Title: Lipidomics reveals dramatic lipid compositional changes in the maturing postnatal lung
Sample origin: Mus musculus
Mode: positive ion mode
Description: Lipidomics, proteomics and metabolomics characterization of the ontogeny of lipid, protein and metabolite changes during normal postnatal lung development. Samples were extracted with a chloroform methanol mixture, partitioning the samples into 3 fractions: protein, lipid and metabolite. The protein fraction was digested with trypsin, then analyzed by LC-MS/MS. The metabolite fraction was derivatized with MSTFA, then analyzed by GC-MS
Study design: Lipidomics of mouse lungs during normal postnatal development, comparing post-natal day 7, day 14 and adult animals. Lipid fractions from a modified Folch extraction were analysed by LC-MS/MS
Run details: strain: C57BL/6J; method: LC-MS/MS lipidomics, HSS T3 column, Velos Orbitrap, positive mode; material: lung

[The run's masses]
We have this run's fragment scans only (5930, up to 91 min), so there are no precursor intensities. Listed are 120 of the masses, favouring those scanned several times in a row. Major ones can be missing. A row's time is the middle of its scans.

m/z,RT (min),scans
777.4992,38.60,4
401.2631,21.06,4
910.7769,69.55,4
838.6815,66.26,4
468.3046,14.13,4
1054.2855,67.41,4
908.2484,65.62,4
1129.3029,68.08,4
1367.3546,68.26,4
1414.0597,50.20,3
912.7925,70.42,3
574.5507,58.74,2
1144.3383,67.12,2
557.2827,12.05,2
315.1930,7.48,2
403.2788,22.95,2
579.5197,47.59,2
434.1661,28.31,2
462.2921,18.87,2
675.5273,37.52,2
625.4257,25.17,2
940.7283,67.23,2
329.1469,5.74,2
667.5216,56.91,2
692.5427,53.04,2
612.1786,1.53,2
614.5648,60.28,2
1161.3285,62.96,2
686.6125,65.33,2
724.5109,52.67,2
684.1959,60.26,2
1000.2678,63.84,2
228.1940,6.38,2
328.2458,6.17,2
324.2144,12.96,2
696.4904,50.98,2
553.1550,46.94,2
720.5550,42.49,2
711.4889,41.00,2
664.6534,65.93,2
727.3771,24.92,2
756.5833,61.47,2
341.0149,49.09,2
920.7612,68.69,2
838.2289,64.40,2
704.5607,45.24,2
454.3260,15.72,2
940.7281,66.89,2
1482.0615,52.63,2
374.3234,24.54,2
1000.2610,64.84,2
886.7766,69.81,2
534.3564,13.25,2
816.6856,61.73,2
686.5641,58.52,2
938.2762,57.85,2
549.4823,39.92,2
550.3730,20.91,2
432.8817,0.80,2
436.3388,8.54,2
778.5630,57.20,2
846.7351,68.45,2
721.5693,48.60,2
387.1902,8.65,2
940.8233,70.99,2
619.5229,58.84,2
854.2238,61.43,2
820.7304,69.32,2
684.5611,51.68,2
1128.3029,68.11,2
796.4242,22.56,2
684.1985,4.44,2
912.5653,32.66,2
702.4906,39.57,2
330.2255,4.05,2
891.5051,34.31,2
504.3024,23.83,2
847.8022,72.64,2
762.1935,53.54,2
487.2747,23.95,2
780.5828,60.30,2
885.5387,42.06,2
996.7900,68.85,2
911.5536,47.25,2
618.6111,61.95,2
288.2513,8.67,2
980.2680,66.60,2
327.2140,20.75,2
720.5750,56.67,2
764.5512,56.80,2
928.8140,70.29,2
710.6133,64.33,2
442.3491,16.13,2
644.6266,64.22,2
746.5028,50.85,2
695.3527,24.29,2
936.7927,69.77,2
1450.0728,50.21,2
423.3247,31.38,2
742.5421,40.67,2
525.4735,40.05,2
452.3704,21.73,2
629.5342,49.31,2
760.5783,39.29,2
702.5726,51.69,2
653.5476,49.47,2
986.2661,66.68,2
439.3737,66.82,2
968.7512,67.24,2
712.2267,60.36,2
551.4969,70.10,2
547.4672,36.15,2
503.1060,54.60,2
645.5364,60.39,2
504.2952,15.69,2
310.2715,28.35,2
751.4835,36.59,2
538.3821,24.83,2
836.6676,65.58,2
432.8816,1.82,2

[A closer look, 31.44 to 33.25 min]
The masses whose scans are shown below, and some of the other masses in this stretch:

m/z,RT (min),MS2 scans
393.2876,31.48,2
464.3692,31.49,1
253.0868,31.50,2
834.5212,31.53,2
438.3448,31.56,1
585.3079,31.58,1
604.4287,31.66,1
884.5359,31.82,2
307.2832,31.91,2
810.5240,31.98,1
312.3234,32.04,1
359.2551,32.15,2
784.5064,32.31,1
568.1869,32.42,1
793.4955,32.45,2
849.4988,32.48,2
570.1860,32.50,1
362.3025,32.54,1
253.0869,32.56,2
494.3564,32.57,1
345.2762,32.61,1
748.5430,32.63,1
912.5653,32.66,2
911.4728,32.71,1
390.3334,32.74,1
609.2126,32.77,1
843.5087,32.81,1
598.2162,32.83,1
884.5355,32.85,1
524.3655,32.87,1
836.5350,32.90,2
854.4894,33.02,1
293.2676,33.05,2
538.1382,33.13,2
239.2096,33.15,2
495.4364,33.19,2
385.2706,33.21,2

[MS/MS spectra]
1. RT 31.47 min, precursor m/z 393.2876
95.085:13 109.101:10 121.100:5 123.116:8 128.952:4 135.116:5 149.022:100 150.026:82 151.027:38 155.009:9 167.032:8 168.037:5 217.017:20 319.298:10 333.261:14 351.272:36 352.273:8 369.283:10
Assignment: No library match. No formula scored well. Fragments with one fitting formula: 123.116 C9H15+, 121.100 C9H13+, 109.101 C8H13+, 95.085 C7H11+.

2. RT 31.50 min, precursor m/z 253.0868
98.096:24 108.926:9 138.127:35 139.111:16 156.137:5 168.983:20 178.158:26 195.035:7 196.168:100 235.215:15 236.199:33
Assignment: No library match. No formula scored well. Fragments with one fitting formula: 139.111 C9H15O+.

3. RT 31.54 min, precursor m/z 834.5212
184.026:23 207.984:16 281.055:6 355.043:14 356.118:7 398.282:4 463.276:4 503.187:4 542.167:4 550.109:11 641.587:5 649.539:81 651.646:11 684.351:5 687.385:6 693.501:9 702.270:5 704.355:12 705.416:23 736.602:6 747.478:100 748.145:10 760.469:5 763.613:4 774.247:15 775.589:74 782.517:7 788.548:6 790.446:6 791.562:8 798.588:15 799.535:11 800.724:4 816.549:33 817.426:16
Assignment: Ion formula probably C46H77NO10P+.

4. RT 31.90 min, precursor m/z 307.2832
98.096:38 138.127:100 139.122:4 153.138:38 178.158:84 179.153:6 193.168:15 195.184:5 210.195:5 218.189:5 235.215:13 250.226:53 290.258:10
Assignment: C18H35N4+; most likely C18H34N4 as [M+H]+. No structure assigned. (p = 0.99).
Peaks: 290.258 = C18H32N3+ loss of NH3 | 250.226 = C15H28N3+ loss of C3H7N | 235.215 = C15H27N2+ loss of C3H8N2 | 218.189 = C15H24N+ loss of C3H11N3 | 210.195 = C12H24N3+ loss of C6H11N | 195.184 = C12H23N2+ loss of C6H12N2 | 193.168 = C12H21N2+ loss of C6H14N2 | 179.153 = C11H19N2+ loss of C7H16N2 | 178.158 = C12H20N+ loss of C6H15N3 | 153.138 = C9H17N2+ loss of C9H18N2 | 139.122 = C8H15N2+ loss of C10H20N2 | 138.127 = C9H16N+ loss of C9H19N3 | 98.096 = C6H12N+
Structure candidates for C18H34N4 [M+H]+, most likely first: CC1(C)CC(=NN=C2CC(C)(C)NC(C)(C)C2)CC(C)(C)N1: 0.22 | CCC1CC(=NN=C2CC(C)(C)NC(C)(C)C2)CC(C)(C)N1: 0.09 | other: 0.69

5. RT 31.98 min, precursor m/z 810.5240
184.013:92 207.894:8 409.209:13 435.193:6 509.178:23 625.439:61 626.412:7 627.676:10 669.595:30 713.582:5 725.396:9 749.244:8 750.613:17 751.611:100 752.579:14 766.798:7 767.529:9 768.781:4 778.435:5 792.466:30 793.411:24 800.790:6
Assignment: Ion formula probably C44H77NO10P+. This scan alone may not settle the call. Some main peaks are unassigned, so the spectrum may be mixed.

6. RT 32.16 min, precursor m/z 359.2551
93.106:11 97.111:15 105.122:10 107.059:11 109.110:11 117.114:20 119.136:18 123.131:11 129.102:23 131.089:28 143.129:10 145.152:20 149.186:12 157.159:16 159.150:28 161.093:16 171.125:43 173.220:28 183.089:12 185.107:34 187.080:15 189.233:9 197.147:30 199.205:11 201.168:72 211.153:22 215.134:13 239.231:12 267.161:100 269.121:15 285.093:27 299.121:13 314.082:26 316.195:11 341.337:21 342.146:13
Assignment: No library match. No formula scored well. Fragments with one fitting formula: 107.059 C6H7N2+.

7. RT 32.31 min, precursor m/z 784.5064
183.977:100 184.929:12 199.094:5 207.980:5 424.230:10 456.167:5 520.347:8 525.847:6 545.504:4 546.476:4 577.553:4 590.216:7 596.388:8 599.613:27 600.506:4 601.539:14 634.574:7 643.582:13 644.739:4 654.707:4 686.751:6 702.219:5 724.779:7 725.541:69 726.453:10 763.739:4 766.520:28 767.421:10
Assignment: Ion formula probably C42H75NO10P+. This scan alone may not settle the call.

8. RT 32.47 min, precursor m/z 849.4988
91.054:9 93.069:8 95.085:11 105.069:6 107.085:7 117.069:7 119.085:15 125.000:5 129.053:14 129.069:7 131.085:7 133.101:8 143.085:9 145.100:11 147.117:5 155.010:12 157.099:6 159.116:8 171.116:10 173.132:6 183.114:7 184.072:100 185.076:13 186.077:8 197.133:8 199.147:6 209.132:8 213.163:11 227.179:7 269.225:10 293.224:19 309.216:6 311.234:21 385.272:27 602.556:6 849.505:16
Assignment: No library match. No formula scored well. Fragments with one fitting formula: 173.132 C13H17+, 171.116 C13H15+, 159.116 C12H15+, 145.100 C11H13+, 143.085 C11H11+, 133.101 C10H13+, 131.085 C10H11+, 129.069 C10H9+, 119.085 C9H11+, 117.069 C9H9+, 107.085 C8H11+, 105.069 C8H9+, 95.085 C7H11+, 93.069 C7H9+, 91.054 C7H7+.

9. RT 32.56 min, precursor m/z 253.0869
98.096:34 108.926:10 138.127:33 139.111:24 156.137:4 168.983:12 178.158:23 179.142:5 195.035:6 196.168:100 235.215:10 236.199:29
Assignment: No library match. No formula scored well.

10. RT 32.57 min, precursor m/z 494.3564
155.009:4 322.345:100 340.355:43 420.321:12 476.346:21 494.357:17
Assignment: [M+H]+ of LPE O-20:1, C25H52NO6P. (p = 0.91).
Peaks: 494.357 = C25H53NO6P+ precursor | 476.346 = C25H51NO5P+ loss of H2O | 420.321 = C22H47NO4P+ loss of C3H6O2 | 340.355 = C22H46NO+ loss of C3H7O5P | 322.345 = C22H44N+ loss of C3H9O6P | 155.009 = C3H8O5P+

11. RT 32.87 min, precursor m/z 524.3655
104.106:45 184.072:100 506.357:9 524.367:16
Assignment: [M+H]+ of LPC 18:0, C26H54NO7P (rule-based lipid annotation). The spectrum gives chain length, not branching or attachment site.
Peaks: 524.367 = C26H55NO7P+ precursor | 506.357 = C26H53NO6P+ loss of H2O | 184.072 = C5H15NO4P+ | 104.106 = C5H14NO+

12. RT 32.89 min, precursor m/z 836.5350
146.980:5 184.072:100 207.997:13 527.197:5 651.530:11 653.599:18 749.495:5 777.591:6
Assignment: C46H79NO10P+; most likely C46H78NO10P as [M+H]+. No structure assigned. (p = 0.83). Class: Glycerophospholipids.
Peaks: 184.072 = C5H15NO4P+

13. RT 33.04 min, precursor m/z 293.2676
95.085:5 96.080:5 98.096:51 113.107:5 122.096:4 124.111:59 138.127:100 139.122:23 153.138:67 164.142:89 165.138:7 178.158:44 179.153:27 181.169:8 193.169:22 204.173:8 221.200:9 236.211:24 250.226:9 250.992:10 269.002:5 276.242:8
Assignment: C17H33N4+; most likely C17H32N4 as [M+H]+. No structure assigned. (p = 0.95).
Peaks: 276.242 = C17H30N3+ loss of NH3 | 250.226 = C15H28N3+ loss of C2H5N | 236.211 = C14H26N3+ loss of C3H7N | 221.200 = C14H25N2+ loss of C3H8N2 | 204.173 = C14H22N+ loss of C3H11N3 | 193.169 = C12H21N2+ loss of C5H12N2 | 181.169 = C11H21N2+ loss of C6H12N2 | 179.153 = C11H19N2+ loss of C6H14N2 | 178.158 = C12H20N+ loss of C5H13N3 | 165.138 = C10H17N2+ loss of C7H16N2 | 164.142 = C11H18N+ loss of C6H15N3 | 153.138 = C9H17N2+ loss of C8H16N2 | 139.122 = C8H15N2+ loss of C9H18N2 | 138.127 = C9H16N+ loss of C8H17N3 | 124.111 = C8H14N+ loss of C9H19N3 | 122.096 = C8H12N+ loss of C9H21N3 | 113.107 = C6H13N2+ loss of C11H20N2 | 98.096 = C6H12N+ loss of C11H21N3 | 96.080 = C6H10N+ loss of C11H23N3 | 95.085 = C7H11+ loss of C10H22N4

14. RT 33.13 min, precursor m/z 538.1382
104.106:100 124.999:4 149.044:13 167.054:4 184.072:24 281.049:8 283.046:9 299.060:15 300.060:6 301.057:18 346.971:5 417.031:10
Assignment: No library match. No formula scored well. Fragments with one fitting formula: 104.106 C5H14NO+. Possible markers: 104.106 (choline).

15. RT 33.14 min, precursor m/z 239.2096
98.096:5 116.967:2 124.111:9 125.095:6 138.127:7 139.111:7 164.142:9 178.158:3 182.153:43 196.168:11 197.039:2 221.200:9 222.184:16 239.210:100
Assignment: C14H27N2O+; most likely C14H26N2O as [M+H]+. No structure assigned. (p = 0.72).
Peaks: 239.210 = C14H27N2O+ precursor | 222.184 = C14H24NO+ loss of NH3 | 221.200 = C14H25N2+ loss of H2O | 196.168 = C12H22NO+ loss of C2H5N | 182.153 = C11H20NO+ loss of C3H7N | 178.158 = C12H20N+ loss of C2H7NO | 164.142 = C11H18N+ loss of C3H9NO | 139.111 = C9H15O+ loss of C5H12N2 | 138.127 = C9H16N+ loss of C5H11NO | 125.095 = C8H13O+ loss of C6H14N2 | 124.111 = C8H14N+ loss of C6H13NO | 98.096 = C6H12N+ loss of C8H15NO

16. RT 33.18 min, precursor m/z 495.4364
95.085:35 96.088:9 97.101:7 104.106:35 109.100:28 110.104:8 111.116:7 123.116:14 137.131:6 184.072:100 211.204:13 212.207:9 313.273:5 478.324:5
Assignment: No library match. No formula scored well. Fragments with one fitting formula: 137.131 C10H17+, 123.116 C9H15+, 111.116 C8H15+, 109.100 C8H13+, 104.106 C5H14NO+, 97.101 C7H13+, 95.085 C7H11+. Possible markers: 104.106 (choline).

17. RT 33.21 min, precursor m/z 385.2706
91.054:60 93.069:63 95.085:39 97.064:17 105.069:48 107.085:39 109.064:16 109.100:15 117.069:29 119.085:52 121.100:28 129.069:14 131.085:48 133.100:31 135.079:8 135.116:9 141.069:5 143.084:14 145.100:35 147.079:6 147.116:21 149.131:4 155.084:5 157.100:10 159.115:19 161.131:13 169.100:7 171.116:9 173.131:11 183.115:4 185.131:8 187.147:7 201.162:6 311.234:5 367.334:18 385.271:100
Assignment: Ion formula C25H37O3+; adduct and structure open. (p = 1.00).
Peaks: 385.271 = C25H37O3+ precursor | 311.234 = C22H31O+ loss of C3H6O2 | 201.162 = C15H21+ loss of C10H16O3 | 187.147 = C14H19+ loss of C11H18O3 | 185.131 = C14H17+ | 183.115 = C14H15+ | 173.131 = C13H17+ | 171.116 = C13H15+ | 169.100 = C13H13+ | 161.131 = C12H17+ | 159.115 = C12H15+ | 157.100 = C12H13+ | 155.084 = C12H11+ | 149.131 = C11H17+ | 147.116 = C11H15+ | 147.079 = C10H11O+ | 145.100 = C11H13+ | 143.084 = C11H11+ | 141.069 = C11H9+ | 135.116 = C10H15+ | 135.079 = C9H11O+ | 133.100 = C10H13+ | 131.085 = C10H11+ | 129.069 = C10H9+ | 121.100 = C9H13+ | 119.085 = C9H11+ | 117.069 = C9H9+ | 109.100 = C8H13+ | 109.064 = C7H9O+ | 107.085 = C8H11+ | 105.069 = C8H9+ | 97.064 = C6H9O+ | 95.085 = C7H11+ | 93.069 = C7H9+ | 91.054 = C7H7+

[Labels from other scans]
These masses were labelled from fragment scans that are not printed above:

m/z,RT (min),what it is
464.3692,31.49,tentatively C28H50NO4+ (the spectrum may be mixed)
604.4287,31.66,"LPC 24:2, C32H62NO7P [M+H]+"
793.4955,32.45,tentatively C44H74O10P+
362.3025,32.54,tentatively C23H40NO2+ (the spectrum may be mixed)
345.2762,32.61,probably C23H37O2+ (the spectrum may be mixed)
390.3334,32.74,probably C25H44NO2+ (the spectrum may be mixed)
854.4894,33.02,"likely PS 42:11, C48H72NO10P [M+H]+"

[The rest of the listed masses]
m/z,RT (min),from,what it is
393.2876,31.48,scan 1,unknown
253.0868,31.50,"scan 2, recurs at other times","unknown (perhaps background, or a peak's tail)"
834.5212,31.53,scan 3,tentatively C46H77NO10P+
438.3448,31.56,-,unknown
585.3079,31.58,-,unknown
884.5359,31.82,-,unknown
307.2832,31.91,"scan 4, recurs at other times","probably C18H34N4 [M+H]+ (perhaps background, or a peak's tail)"
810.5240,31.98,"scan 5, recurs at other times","tentatively C44H77NO10P+ (the spectrum may be mixed) (perhaps background, or a peak's tail)"
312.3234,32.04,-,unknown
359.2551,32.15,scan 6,unknown
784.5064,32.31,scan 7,tentatively C42H75NO10P+
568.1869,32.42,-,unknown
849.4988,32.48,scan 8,unknown
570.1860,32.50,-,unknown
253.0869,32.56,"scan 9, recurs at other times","unknown (perhaps background, or a peak's tail)"
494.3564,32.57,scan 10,"LPE O-20:1, C25H52NO6P [M+H]+"
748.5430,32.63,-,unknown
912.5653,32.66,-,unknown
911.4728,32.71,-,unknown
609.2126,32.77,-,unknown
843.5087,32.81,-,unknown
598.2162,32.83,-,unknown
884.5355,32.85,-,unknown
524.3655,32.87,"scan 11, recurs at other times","LPC 18:0, C26H54NO7P [M+H]+ (perhaps background, or a peak's tail)"
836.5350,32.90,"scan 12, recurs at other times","probably C46H78NO10P [M+H]+ (perhaps background, or a peak's tail)"
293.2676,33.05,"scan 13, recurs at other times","probably C17H32N4 [M+H]+ (perhaps background, or a peak's tail)"
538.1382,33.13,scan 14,unknown
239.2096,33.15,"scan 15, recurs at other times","probably C14H26N2O [M+H]+ (perhaps background, or a peak's tail)"
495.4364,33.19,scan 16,unknown
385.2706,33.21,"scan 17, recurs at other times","C25H37O3+ (perhaps background, or a peak's tail)"